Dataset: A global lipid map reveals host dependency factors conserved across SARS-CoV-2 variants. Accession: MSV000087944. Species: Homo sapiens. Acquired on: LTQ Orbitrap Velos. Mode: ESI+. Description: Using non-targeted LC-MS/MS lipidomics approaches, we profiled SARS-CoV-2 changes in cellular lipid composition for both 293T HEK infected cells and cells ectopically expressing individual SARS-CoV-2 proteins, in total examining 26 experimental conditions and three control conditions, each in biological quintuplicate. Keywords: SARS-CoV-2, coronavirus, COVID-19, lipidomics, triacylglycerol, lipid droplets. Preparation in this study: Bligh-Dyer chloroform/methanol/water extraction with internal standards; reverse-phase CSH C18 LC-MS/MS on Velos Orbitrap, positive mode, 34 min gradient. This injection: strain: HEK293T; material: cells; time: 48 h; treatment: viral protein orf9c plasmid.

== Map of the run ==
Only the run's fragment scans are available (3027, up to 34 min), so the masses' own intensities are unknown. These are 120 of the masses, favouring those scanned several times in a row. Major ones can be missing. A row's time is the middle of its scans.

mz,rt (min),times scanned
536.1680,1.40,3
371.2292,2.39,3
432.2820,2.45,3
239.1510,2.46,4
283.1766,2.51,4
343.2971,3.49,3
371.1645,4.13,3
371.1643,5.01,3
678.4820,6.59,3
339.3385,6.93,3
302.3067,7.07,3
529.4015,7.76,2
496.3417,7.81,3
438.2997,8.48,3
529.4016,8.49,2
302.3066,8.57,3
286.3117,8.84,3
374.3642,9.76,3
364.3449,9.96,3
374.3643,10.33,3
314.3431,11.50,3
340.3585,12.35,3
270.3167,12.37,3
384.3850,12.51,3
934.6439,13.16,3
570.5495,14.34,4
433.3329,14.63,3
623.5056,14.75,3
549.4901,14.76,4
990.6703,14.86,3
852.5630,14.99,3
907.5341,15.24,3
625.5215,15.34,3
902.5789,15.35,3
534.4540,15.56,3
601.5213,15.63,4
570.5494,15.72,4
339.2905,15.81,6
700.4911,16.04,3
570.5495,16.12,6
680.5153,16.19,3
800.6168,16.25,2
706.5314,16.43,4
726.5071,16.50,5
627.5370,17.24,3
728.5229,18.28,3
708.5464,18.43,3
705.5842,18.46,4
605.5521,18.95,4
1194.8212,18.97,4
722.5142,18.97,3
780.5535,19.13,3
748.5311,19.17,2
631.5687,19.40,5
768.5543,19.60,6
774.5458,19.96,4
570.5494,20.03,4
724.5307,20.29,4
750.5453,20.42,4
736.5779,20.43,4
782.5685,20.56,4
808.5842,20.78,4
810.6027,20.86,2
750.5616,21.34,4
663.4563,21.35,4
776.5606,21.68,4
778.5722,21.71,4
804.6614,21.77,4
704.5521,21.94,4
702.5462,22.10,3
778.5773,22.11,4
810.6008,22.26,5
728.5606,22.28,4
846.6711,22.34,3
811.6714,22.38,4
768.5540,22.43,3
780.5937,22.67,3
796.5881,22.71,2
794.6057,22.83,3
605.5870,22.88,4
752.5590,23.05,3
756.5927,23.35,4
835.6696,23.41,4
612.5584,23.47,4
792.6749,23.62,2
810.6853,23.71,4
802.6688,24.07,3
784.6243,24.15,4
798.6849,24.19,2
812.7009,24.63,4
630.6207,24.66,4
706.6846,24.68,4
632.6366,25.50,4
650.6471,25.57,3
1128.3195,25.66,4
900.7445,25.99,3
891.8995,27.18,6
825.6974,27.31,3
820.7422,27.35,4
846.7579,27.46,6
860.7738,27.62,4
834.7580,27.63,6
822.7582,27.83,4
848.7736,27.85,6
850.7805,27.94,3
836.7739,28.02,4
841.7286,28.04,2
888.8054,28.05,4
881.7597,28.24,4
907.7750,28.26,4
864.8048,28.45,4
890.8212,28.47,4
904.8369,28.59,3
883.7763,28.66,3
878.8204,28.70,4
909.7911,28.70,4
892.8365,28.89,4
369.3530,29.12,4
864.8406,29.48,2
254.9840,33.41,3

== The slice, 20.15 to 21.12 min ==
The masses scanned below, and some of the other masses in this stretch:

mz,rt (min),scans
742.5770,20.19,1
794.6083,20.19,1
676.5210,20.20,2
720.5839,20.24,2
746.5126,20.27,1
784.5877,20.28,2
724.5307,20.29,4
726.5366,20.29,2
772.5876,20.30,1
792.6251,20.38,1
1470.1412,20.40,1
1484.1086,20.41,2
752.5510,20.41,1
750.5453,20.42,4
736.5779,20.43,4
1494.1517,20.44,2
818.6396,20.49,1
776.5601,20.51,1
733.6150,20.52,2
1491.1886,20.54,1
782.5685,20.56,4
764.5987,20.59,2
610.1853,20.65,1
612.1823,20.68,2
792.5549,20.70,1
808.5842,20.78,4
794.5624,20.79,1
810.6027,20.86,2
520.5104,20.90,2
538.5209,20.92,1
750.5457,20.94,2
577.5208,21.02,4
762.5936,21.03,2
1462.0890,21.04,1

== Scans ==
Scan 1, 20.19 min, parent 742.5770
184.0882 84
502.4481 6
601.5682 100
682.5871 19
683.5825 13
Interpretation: Ion formula probably C42H81NO7P+. This scan alone may not settle the call.

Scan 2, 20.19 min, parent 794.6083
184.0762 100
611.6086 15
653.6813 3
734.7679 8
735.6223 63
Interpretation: Ion C46H85NO7P+, likely [M+H]+ of C46H84NO7P; structure open. Estimated probability 0.86.
Peaks: 184.0762: C12H10NO+

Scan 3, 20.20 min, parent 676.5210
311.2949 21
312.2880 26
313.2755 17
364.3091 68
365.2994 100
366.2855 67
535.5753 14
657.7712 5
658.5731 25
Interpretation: Ion formula probably C37H73NO7P+. The selected precursor is its M+2 isotope peak.

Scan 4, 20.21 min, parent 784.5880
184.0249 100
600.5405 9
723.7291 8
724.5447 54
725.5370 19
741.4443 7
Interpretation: Ion C44H83NO8P+, likely [M+H]+ of C44H82NO8P; structure open. Estimated probability 0.83.
Peaks: 725.5370: C41H76NO7P+•; 724.5447: C42H77O7P+•; 184.0249: C7H6NO5+

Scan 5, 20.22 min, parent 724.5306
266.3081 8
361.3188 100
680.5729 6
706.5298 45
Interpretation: Ion formula probably C41H75NO7P+. This scan alone may not settle the call.

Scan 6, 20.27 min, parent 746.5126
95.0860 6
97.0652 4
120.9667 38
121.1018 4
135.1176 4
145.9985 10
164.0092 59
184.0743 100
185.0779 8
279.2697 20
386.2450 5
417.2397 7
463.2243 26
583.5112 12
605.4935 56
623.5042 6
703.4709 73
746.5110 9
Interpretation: Ion formula probably C41H74NNaO7P+. Estimated probability 0.71. Likely class: Glycerophospholipids. This scan alone may not settle the call.
Peaks: 746.5110: C41H74NNaO7P+ precursor; 703.4709: C39H69NaO7P+ (loss of C2H5N); 583.5112: C39H67O3+; 463.2243: C23H37NaO6P+; 417.2397: C19H39NaO6P+; 386.2450: C18H38NNaO4P+; 279.2697: C19H35O+; 164.0092: C2H8NNaO4P+; 145.9985: C2H6NNaO3P+; 121.1018: C9H13+; 97.0652: C6H9O+; 95.0860: C7H11+

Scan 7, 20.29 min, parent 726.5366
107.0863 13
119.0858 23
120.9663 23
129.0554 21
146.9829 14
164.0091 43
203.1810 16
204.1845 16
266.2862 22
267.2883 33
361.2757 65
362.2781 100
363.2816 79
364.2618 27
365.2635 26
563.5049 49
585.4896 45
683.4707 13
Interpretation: Ion formula probably C41H75NO7P+. The selected precursor is its M+2 isotope peak. Estimated probability 0.89.

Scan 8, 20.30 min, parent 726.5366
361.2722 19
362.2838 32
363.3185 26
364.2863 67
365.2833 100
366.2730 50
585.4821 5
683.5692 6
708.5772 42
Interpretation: Ion formula probably C41H75NO7P+. The selected precursor is its M+2 isotope peak. Estimated probability 0.58.

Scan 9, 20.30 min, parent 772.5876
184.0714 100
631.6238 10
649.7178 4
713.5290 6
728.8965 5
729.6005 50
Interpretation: Ion formula probably C43H83NO8P+.

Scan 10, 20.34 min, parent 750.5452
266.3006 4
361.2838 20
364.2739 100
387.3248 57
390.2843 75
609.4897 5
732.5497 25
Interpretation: Ion formula probably C43H77NO7P+. This scan alone may not settle the call.

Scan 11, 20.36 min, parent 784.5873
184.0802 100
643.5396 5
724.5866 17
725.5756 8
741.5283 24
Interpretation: Ion formula probably C44H83NO8P+.

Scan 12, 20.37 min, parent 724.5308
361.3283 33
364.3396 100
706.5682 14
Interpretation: Composition C41H75NO7P+; not identified further. This scan alone may not settle the call. Much of the strong signal is not assigned to this ion.

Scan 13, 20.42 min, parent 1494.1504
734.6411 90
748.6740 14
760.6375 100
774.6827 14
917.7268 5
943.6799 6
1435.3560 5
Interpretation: Ion formula probably C80H164N2NaO16P2+. This ion alone may not settle the call. Much of the strong signal is not assigned to this ion.

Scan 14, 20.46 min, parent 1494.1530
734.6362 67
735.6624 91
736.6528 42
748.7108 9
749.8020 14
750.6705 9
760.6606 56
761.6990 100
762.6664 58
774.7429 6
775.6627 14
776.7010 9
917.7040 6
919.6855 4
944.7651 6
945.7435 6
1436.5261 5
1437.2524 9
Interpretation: Ion formula probably C80H164N2NaO16P2+. This ion alone may not settle the call. Much of the strong signal is not assigned to this ion.

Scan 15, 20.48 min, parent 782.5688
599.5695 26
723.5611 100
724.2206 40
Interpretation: Likely the lipid PC O-34:2;O (C42H82NO8P, [M+Na]+). This scan alone may not settle the call. Estimated probability 0.74.
Peaks: 723.5611: C42H78NO6P+•

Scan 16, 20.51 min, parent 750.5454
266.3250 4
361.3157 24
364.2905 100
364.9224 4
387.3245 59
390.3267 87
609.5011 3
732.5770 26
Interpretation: Ion formula probably C43H77NO7P+. Estimated probability 0.88. Likely class: Glycerophospholipids. This scan alone may not settle the call.

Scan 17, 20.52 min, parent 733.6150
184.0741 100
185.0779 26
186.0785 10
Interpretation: Ion formula probably C41H84N2O6P+. The selected precursor is its M+2 isotope peak. Estimated probability 0.89.

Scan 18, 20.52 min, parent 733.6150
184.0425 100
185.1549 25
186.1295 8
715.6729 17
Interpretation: Ion formula probably C41H84N2O6P+. The selected precursor is its M+2 isotope peak.

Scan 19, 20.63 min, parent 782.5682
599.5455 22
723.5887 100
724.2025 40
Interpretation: Ion formula probably C42H82NNaO8P+. This scan alone may not settle the call. Much of the strong signal is not assigned to this ion.

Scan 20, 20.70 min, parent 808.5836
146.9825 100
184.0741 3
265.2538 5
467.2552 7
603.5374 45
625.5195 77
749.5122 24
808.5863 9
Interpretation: Ion C44H84NNaO8P+, likely [M+Na]+ of C44H84NO8P; structure open. Estimated probability 0.70.
Peaks: 808.5863: C44H84NNaO8P+ precursor; 749.5122: C41H75NaO8P+ (loss of C3H9N); 603.5374: C39H71O4+; 467.2552: C23H41NaO6P+; 265.2538: C18H33O+; 146.9825: C2H5NaO4P+

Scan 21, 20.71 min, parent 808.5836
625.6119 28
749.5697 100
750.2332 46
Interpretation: Ion formula probably C44H84NNaO8P+. This scan alone may not settle the call.

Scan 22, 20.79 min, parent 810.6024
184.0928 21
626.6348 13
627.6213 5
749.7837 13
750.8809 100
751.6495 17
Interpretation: Ion formula probably C46H85NO8P+. Much of the strong signal is not assigned to this ion.

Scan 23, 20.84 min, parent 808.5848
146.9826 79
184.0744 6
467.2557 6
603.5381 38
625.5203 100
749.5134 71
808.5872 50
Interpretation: Ion formula probably C44H84NNaO8P+. Estimated probability 0.64.
Peaks: 808.5872: C44H84NNaO8P+ precursor; 749.5134: C41H75NaO8P+ (loss of C3H9N); 603.5381: C39H71O4+; 467.2557: C23H41NaO6P+; 146.9826: C2H5NaO4P+

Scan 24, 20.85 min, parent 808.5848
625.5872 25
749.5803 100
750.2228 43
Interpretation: Ion formula probably C44H84NNaO8P+. This scan alone may not settle the call.

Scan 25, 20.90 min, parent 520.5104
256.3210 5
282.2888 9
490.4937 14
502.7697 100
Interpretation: Reads as inorganic or metal-containing ion. Estimated probability 0.80.

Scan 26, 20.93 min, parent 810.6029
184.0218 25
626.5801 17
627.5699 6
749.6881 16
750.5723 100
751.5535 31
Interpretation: Ion formula probably C46H85NO8P+. This scan alone may not settle the call.

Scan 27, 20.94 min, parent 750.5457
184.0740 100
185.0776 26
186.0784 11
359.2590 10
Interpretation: Ion formula probably C43H77NO7P+. Estimated probability 0.82. Likely class: Glycerophospholipids.
Peaks: 359.2590: C23H35O3+; 184.0740: C5H15NO4P+

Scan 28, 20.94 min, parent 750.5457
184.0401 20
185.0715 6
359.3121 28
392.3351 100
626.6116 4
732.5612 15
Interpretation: Ion formula probably C43H77NO7P+. This scan alone may not settle the call.

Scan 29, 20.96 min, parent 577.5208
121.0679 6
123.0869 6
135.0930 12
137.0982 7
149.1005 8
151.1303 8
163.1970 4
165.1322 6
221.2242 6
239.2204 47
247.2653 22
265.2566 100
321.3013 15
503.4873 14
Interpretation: Ion formula probably C37H69O4+. This scan alone may not settle the call. Much of the strong signal is not assigned to this ion.

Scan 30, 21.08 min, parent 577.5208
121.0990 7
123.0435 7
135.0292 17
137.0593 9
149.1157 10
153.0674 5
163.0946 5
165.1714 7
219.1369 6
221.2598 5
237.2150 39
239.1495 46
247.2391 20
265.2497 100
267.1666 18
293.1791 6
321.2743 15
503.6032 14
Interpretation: Ion formula probably C37H69O4+. Much of the strong signal is not assigned to this ion.

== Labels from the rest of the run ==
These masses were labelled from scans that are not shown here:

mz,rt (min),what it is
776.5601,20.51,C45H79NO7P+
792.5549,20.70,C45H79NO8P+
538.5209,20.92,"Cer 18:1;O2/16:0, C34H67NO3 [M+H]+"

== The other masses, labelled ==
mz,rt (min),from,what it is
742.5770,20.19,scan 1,tentatively C42H81NO7P+
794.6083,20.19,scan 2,probably C46H84NO7P [M+H]+
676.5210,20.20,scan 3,perhaps an isotope peak of C37H73NO7P+
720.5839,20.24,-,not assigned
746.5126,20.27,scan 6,tentatively C41H74NNaO7P+
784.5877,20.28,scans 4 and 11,probably C44H82NO8P [M+H]+
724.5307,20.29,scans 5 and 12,tentatively C41H75NO7P+
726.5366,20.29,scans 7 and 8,perhaps an isotope peak of C41H75NO7P+
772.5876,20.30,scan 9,tentatively C43H83NO8P+
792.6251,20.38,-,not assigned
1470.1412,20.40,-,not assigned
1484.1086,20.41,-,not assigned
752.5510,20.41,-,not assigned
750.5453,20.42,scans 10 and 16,tentatively C43H77NO7P+
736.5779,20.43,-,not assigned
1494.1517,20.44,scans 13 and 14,tentatively C80H164N2NaO16P2+ (the spectrum may be mixed)
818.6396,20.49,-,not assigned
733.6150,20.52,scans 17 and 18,perhaps an isotope peak of C41H84N2O6P+
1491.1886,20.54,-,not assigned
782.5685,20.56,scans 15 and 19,"likely PC O-34:2;O, C42H82NO8P [M+Na]+"
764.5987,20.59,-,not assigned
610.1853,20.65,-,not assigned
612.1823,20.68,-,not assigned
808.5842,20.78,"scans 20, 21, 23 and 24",probably C44H84NO8P [M+Na]+
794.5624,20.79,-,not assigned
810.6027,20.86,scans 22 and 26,tentatively C46H85NO8P+ (the spectrum may be mixed)
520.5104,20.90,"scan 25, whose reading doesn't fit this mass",not assigned
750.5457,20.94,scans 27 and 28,tentatively C43H77NO7P+
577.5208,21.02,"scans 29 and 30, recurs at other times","tentatively C37H69O4+ (the spectrum may be mixed) (perhaps background, or a peak's tail)"
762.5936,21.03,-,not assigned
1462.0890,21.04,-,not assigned